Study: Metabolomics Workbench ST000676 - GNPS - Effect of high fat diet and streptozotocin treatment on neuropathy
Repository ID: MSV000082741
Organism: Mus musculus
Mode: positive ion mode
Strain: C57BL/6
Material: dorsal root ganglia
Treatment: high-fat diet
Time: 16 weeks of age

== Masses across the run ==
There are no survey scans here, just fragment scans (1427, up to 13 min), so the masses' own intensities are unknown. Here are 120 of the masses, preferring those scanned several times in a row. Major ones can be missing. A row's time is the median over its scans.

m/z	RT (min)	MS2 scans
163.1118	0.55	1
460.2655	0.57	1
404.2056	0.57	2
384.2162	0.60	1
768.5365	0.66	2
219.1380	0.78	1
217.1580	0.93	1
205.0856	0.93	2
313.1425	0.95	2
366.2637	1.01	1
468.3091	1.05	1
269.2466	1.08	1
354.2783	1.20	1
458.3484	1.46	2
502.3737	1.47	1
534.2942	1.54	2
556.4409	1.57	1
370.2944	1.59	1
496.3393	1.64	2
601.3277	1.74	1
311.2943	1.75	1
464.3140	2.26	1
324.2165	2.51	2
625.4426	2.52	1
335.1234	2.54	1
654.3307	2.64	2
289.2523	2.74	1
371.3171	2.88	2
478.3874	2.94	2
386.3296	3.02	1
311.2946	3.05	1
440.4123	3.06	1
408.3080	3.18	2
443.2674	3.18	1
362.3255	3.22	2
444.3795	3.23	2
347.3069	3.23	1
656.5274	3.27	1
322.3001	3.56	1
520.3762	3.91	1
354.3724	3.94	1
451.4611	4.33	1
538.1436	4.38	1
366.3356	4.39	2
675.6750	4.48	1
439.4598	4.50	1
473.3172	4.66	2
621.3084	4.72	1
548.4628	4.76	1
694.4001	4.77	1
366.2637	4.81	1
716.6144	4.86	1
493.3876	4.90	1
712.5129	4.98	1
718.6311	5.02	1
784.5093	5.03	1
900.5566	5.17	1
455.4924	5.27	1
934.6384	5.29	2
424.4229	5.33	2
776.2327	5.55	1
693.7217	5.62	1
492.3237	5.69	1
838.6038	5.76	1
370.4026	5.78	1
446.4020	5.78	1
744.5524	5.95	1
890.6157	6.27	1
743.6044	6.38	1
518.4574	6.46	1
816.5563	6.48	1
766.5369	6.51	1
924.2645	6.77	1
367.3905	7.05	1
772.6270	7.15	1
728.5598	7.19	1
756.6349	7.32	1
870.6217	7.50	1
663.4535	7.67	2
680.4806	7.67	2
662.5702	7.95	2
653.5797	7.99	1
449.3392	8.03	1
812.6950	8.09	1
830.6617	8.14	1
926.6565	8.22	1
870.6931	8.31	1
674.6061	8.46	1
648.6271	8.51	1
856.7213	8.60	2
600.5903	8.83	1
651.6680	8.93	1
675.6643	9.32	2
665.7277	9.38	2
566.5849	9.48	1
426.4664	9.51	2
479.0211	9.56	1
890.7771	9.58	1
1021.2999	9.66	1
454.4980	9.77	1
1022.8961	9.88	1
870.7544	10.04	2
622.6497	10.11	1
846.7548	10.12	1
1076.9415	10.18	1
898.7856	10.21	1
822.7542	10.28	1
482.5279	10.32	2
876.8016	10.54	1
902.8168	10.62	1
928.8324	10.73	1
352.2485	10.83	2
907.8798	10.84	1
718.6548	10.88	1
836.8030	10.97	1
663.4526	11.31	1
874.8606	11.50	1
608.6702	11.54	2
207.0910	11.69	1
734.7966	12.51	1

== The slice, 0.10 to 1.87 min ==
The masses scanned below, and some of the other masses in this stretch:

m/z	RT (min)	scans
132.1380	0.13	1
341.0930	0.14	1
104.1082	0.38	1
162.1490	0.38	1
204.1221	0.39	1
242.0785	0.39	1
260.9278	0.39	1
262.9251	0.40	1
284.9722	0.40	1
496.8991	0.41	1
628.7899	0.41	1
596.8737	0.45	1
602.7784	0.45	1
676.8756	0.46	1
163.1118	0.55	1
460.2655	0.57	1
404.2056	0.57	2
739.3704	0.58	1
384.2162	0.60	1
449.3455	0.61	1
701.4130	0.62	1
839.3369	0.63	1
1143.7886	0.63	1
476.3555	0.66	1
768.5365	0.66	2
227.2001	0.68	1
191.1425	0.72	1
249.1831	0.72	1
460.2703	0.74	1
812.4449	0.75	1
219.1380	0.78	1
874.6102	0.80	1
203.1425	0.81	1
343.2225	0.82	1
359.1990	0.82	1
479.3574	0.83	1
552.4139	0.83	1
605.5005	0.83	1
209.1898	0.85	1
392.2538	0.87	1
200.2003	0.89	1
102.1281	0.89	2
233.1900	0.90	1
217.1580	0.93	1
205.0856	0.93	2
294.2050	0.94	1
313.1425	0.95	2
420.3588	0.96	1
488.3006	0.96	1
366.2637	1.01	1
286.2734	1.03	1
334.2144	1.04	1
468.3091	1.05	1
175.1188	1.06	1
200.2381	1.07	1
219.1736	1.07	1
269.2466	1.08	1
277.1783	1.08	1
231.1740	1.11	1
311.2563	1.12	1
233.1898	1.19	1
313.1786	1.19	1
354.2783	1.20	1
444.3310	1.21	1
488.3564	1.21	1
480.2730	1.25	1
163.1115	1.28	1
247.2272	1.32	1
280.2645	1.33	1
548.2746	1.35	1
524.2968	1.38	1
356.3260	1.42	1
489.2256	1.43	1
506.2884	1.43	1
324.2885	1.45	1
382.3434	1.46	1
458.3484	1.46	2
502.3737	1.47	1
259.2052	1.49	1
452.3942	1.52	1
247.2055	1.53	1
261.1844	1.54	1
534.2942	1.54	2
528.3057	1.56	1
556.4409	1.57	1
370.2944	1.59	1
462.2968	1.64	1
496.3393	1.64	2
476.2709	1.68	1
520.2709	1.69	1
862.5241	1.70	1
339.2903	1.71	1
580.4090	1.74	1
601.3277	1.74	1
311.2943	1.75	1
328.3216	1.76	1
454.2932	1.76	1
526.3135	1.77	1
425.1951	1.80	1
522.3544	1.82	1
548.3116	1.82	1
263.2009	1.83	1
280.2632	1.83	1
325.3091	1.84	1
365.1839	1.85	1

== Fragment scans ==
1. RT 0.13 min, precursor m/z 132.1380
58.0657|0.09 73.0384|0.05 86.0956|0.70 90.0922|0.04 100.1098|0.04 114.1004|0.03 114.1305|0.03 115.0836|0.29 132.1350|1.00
Neutral losses: C2H6O to 86.0956. By mass alone: 90.0922 C4H12NO+, 86.0956 C5H12N+, 58.0657 C3H8N+.

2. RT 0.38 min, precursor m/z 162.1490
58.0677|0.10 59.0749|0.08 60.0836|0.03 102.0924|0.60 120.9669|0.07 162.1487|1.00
Ion formula C8H20NO2+; adduct and structure open. Estimated probability 0.99.
Possible structures for C8H20NO2 [M]+ (probability):
14% CCCOC(O)C[N+](C)(C)C (in silico)
7% CC(C)OC(O)C[N+](C)(C)C (in silico)
4% 2,4-dihydroxypentyl(trimethyl)azanium, CC(O)CC(O)C[N+](C)(C)C
75% something else
Peak assignments:
m/z 162.1487 C8H20NO2+ precursor
m/z 102.0924 C5H12NO+ (C3H8O lost)

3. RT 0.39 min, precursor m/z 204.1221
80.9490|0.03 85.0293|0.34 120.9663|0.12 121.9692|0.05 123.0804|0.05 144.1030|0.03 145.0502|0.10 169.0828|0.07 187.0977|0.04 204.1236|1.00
Ion formula C9H18NO4+; adduct and structure open. Estimated probability 1.00.
Peak assignments:
m/z 204.1236 C9H18NO4+ precursor
m/z 187.0977 C9H15O4+ (NH3 lost)
m/z 145.0502 C6H9O4+ (C3H9N lost)
m/z 144.1030 C7H14NO2+ (C2H4O2 lost)
m/z 123.0804 C8H11O+
m/z 85.0293 C4H5O2+ (C5H13NO2 lost)

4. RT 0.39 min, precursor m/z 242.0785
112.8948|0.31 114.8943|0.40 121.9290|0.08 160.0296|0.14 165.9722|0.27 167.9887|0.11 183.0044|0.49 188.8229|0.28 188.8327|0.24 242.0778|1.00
Ion formula C9H17KNO4+; adduct and structure open. Another ion of the same compound would help confirm this.

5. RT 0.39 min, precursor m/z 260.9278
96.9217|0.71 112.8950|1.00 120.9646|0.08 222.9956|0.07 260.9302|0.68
Likely inorganic or metal-containing ion. Estimated probability 0.80.

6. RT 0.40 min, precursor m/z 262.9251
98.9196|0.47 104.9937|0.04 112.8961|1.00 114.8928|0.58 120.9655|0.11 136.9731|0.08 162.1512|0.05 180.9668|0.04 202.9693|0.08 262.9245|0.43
Likely inorganic or metal-containing ion. Estimated probability 0.80.

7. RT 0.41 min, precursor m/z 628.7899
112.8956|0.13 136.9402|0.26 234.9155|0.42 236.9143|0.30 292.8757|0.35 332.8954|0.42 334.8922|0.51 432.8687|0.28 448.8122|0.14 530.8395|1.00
Likely inorganic or metal-containing ion. Estimated probability 0.80.

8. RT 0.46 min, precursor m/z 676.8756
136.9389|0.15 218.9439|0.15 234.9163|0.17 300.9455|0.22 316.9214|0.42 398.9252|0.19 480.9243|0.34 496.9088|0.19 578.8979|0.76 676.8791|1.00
Likely inorganic or metal-containing ion. Estimated probability 0.80.

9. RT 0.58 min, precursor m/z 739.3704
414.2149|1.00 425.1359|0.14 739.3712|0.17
Ranked ion formulas (unconfirmed): C43H55N4O3S2+ 0.18.

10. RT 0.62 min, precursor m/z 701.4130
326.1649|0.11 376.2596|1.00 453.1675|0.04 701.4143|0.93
Unknown.

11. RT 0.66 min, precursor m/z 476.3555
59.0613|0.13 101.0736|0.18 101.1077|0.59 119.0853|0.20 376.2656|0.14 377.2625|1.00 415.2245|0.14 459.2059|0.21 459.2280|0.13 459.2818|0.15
By mass alone: 119.0853 C9H11+, 101.1077 C5H13N2+, 59.0613 C2H7N2+.

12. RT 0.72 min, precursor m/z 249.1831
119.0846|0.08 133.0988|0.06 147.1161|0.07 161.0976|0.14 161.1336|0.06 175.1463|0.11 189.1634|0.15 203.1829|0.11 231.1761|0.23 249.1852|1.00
Ion formula probably C16H25O2+. A better scan would help confirm this.

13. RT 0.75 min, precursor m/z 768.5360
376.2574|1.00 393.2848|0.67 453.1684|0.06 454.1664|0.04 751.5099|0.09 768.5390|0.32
Ion formula probably C42H70N7O6+. Another ion of the same compound would help confirm this. Estimated probability 0.50.
Peak assignments:
m/z 768.5390 C42H70N7O6+ precursor
m/z 751.5099 C42H67N6O6+ (NH3 lost)

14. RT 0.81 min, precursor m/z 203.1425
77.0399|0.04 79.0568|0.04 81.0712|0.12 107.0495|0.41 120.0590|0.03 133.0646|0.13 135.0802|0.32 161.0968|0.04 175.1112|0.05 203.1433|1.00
Ion formula C14H19O+; adduct and structure open. Estimated probability 1.00.
Peak assignments:
m/z 203.1433 C14H19O+ precursor
m/z 175.1112 C12H15O+ (C2H4 lost)
m/z 161.0968 C11H13O+ (C3H6 lost)
m/z 135.0802 C9H11O+ (C5H8 lost)
m/z 133.0646 C9H9O+ (C5H10 lost)
m/z 107.0495 C7H7O+ (C7H12 lost)

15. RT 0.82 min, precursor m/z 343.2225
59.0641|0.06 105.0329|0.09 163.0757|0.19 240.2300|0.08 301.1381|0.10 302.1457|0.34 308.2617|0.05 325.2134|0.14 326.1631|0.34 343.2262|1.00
Ion formula C20H32NaO3+; adduct and structure open. A better scan would help confirm this.

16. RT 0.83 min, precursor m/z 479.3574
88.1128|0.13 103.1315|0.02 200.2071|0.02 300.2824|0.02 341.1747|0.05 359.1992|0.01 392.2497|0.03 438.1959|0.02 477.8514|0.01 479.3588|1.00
By mass alone: 88.1128 C5H14N+.

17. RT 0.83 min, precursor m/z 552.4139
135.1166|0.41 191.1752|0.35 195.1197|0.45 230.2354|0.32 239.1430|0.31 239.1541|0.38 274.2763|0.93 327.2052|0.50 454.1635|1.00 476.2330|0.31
By mass alone: 135.1166 C10H15+.

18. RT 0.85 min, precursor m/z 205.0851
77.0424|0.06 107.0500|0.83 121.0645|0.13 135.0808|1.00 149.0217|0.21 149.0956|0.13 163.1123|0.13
Ion formula C12H13O3+; adduct and structure open. Estimated probability 0.94.
Possible structures for C12H14O4 [M+H-H2O]+ (probability):
7% Monobutyl phthalate, CCCCOC(=O)c1ccccc1C(=O)O
5% Diethyl phthalate, CCOC(=O)c1ccccc1C(=O)OCC
88% something else
Peak assignments:
m/z 149.0956 C10H13O+ (C2O2 lost)
m/z 135.0808 C9H11O+ (C3H2O2 lost)
m/z 121.0645 C8H9O+ (C4H4O2 lost)
m/z 107.0500 C7H7O+ (C5H6O2 lost)

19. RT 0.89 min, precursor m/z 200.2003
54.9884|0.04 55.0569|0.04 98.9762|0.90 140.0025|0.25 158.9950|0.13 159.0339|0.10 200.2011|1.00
Ion formula probably C12H26NO+. This spectrum alone may not be enough to confirm it. Much of the strong signal is not assigned to this ion.

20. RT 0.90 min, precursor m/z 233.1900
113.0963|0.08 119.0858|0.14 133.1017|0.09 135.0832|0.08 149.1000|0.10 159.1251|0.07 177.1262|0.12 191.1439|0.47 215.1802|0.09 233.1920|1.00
Neutral losses: H2O to 215.1802, C3H6 to 191.1439. Ranked ion formulas (unconfirmed): C16H25O+ 0.87. Under C16H25O+: fragments: 215.1802 C16H23+, 191.1439 C13H19O+, 133.1017 C10H13+, 119.0858 C9H11+, 113.0963 C7H13O+.

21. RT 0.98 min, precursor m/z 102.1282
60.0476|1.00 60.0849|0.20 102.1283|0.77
Ion formula probably C6H16N+.

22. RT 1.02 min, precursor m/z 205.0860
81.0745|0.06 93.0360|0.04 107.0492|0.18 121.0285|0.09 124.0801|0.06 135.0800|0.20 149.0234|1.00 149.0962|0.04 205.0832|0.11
Ion formula probably C12H13O3+. Estimated probability 0.56.
Peak assignments:
m/z 149.0962 C10H13O+ (C2O2 lost)
m/z 149.0234 C8H5O3+ (C4H8 lost)
m/z 135.0800 C9H11O+ (C3H2O2 lost)
m/z 121.0285 C7H5O2+ (C5H8O lost)
m/z 107.0492 C7H7O+ (C5H6O2 lost)

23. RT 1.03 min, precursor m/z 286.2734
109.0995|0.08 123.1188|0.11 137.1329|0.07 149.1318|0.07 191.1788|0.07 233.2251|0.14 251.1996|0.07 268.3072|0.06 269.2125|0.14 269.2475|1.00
Ion formula probably C17H36NO2+. Another ion of the same compound would help confirm this. Estimated probability 0.87.
Peak assignments:
m/z 269.2475 C17H33O2+ (NH3 lost)
m/z 191.1788 C14H23+
m/z 149.1318 C11H17+
m/z 137.1329 C10H17+

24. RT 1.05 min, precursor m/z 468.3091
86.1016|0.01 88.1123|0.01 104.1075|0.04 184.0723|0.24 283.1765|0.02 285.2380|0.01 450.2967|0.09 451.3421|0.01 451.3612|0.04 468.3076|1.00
LPC 14:0, C22H46NO7P, [M+H]+; lysophosphatidylcholine by its class-specific fragments. The spectrum gives chain length, not branching or attachment site.
Peak assignments:
m/z 468.3076 C22H47NO7P+ precursor
m/z 450.2967 C22H45NO6P+ (H2O lost)
m/z 104.1075 C5H14NO+
m/z 88.1123 C5H14N+

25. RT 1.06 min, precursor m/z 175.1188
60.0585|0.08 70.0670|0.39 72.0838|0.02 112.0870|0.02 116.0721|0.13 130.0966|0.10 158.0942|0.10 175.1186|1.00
Ion formula C6H15N4O2+; adduct and structure open. A better scan would help confirm this.

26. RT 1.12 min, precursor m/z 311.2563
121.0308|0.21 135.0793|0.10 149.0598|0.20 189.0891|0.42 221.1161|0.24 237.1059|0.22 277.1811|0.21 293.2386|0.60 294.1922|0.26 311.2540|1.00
Ion formula probably C19H35O3+. A better scan would help confirm this.

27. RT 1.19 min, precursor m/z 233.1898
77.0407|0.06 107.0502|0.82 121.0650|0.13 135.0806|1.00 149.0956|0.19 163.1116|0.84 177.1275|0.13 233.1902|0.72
Ion formula C16H25O+; adduct and structure open. Estimated probability 1.00.
Peak assignments:
m/z 233.1902 C16H25O+ precursor
m/z 177.1275 C12H17O+ (C4H8 lost)
m/z 163.1116 C11H15O+ (C5H10 lost)
m/z 149.0956 C10H13O+ (C6H12 lost)
m/z 135.0806 C9H11O+ (C7H14 lost)
m/z 121.0650 C8H9O+ (C8H16 lost)
m/z 107.0502 C7H7O+ (C9H18 lost)

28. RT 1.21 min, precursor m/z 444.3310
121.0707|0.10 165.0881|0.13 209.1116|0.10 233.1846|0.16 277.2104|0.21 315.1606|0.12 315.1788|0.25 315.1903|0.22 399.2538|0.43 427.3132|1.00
Ion formula C24H46NO6+; adduct and structure open. A better scan would help confirm this.

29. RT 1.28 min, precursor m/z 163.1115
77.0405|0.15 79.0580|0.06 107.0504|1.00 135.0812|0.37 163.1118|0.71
Ion formula C11H15O+; adduct and structure open. A better scan would help confirm this.

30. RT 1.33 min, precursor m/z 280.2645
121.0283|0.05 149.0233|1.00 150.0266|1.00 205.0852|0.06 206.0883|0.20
Ion formula probably C18H34NO+. Another ion of the same compound would help confirm this. Much of the strong signal is not assigned to this ion.

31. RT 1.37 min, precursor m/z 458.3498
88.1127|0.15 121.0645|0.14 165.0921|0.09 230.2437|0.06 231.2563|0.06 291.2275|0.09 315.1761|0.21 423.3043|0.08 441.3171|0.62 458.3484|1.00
By mass alone: 165.0921 C10H13O2+, 88.1127 C5H14N+.

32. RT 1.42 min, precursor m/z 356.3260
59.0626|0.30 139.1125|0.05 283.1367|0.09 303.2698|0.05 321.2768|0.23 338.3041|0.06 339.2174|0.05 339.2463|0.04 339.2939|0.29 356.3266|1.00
By mass alone: 139.1125 C9H15O+.

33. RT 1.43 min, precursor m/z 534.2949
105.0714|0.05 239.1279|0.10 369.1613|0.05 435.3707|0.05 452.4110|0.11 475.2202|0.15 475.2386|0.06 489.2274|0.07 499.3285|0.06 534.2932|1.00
Ion formula probably C24H50KNO7P+. A better scan would help confirm this.

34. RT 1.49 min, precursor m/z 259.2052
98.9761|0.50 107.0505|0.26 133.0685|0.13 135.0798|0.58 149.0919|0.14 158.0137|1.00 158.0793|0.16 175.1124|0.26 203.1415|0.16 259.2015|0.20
Ion formula probably C18H27O+. A better scan would help confirm this.

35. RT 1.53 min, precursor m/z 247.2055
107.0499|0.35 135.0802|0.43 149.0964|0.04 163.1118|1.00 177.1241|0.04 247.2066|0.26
Ion formula probably C17H27O+. Estimated probability 0.64.
Peak assignments:
m/z 247.2066 C17H27O+ precursor
m/z 163.1118 C11H15O+ (C6H12 lost)
m/z 149.0964 C10H13O+ (C7H14 lost)
m/z 135.0802 C9H11O+ (C8H16 lost)
m/z 107.0499 C7H7O+ (C10H20 lost)

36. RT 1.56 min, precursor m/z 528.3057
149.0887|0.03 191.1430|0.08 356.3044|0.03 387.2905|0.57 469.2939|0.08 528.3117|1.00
[M+H]+ of LPE 22:5, C27H46NO7P (rule-based lipid annotation). The chain is known only by its carbons and double bonds.
Peak assignments:
m/z 528.3117 C27H47NO7P+ precursor
m/z 469.2939 C25H44NO5P+•
m/z 387.2905 C25H39O3+ (C2H8NO4P lost)
m/z 191.1430 C13H19O+

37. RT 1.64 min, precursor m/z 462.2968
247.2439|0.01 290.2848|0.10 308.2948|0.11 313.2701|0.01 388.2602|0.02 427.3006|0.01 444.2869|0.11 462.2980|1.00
Level 4: C23H44NO6P | [M+H]+.
Peak assignments:
m/z 462.2980 C23H45NO6P+ precursor
m/z 444.2869 C23H43NO5P+ (H2O lost)
m/z 388.2602 C20H39NO4P+ (C3H6O2 lost)
m/z 308.2948 C20H38NO+ (C3H7O5P lost)
m/z 290.2848 C20H36N+ (C3H9O6P lost)

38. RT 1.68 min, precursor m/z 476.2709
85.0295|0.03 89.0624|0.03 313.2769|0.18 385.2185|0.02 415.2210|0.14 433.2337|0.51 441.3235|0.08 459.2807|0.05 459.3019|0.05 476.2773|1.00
Ranked ion formulas (unconfirmed): C29H38N3OS+ 0.15.

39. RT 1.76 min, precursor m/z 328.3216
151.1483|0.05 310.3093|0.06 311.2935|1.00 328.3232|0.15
Ion formula C20H42NO2+; adduct and structure open. Estimated probability 1.00.
Peak assignments:
m/z 328.3232 C20H42NO2+ precursor
m/z 311.2935 C20H39O2+ (NH3 lost)
m/z 310.3093 C20H40NO+ (H2O lost)
m/z 151.1483 C11H19+

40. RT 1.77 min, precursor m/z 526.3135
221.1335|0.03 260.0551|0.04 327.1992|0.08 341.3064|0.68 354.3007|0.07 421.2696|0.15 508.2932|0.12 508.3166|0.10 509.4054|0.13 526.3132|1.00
Tentatively the lipid LPS 18:0 (C24H48NO9P, [M+H]+). Estimated probability 0.61.
Peak assignments:
m/z 526.3132 C24H49NO9P+ precursor
m/z 421.2696 C21H42O6P+ (C3H7NO3 lost)
m/z 354.3007 C21H40NO3+ (C3H9O6P lost)
m/z 341.3064 C21H41O3+ (C3H8NO6P lost)
m/z 221.1335 C17H17+

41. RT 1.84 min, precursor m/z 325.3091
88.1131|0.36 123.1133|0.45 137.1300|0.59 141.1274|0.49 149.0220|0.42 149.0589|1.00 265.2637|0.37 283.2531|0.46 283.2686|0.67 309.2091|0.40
By mass alone: 88.1131 C5H14N+.

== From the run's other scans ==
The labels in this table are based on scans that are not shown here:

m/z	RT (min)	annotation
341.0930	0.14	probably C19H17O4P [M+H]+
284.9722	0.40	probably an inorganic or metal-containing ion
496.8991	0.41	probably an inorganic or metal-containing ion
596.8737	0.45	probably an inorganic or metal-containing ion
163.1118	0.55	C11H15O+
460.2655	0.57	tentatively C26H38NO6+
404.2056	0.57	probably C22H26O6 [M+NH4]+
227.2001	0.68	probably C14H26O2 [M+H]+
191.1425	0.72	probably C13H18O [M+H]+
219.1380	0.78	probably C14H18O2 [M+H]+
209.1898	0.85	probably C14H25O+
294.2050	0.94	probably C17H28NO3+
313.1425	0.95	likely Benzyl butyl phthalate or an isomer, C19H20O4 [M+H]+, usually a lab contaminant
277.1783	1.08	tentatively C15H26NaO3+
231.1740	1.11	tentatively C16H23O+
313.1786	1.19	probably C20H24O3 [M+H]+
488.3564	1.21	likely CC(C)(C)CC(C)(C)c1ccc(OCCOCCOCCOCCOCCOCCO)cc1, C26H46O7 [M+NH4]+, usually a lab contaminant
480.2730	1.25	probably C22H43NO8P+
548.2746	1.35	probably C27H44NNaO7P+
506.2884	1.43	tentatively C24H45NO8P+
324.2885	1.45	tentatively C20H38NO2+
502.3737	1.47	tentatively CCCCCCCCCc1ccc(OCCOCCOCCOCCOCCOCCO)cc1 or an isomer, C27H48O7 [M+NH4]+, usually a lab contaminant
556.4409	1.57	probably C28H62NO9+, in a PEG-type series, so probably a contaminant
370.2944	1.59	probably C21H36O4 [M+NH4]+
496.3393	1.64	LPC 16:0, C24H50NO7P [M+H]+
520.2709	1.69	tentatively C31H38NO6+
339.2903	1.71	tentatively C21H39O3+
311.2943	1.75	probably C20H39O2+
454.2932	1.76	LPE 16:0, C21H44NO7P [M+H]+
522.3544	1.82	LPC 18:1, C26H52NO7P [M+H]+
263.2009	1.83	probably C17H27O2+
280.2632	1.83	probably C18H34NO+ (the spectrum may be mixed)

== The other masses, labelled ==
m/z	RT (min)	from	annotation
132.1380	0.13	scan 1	unknown
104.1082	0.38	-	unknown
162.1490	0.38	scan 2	C8H20NO2+
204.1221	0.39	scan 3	C9H18NO4+
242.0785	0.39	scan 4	probably C9H17KNO4+
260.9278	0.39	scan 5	probably an inorganic or metal-containing ion
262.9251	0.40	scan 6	probably an inorganic or metal-containing ion
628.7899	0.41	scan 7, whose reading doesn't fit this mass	unknown
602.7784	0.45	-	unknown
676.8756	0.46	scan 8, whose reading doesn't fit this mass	unknown
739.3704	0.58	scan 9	unknown
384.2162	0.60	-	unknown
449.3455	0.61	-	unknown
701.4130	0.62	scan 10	unknown
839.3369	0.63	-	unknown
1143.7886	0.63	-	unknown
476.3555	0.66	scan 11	unknown
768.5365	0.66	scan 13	tentatively C42H70N7O6+
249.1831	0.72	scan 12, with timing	tentatively C16H25O2+, though it may just be [M+Na]+ of the molecule that gives 227.2001 (C14H26O2)
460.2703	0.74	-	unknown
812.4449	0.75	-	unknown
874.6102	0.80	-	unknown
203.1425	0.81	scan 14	C14H19O+
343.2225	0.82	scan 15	probably C20H32NaO3+
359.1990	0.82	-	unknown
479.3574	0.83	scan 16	unknown
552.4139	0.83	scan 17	unknown
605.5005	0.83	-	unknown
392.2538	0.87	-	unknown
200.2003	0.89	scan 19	tentatively C12H26NO+ (the spectrum may be mixed)
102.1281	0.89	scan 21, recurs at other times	tentatively C6H16N+ (perhaps background, or a peak's tail)
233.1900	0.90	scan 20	unknown
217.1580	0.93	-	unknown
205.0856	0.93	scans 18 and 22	C12H13O3+
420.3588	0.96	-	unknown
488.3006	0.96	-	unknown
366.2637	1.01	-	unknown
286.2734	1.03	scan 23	tentatively C17H36NO2+
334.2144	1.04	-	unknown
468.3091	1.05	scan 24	LPC 14:0, C22H46NO7P [M+H]+
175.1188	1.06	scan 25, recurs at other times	probably C6H15N4O2+ (perhaps background, or a peak's tail)
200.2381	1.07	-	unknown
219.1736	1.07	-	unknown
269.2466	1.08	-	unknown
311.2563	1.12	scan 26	tentatively C19H35O3+
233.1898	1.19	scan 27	C16H25O+
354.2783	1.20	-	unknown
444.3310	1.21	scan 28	probably C24H46NO6+
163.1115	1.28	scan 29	probably C11H15O+
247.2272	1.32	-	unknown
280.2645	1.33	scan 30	tentatively C18H34NO+ (the spectrum may be mixed)
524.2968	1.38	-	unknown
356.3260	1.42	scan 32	unknown
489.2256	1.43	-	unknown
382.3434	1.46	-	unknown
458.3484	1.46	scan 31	unknown
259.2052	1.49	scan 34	tentatively C18H27O+
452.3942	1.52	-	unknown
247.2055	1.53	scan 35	tentatively C17H27O+
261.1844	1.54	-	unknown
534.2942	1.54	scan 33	tentatively C24H50KNO7P+
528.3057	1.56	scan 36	LPE 22:5, C27H46NO7P [M+H]+
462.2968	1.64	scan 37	probably C23H44NO6P [M+H]+
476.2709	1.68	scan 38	unknown
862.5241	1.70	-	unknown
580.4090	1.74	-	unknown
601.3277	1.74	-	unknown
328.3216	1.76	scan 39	C20H42NO2+
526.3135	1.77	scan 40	tentatively LPS 18:0, C24H48NO9P [M+H]+
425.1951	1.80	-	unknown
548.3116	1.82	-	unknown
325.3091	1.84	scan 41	unknown
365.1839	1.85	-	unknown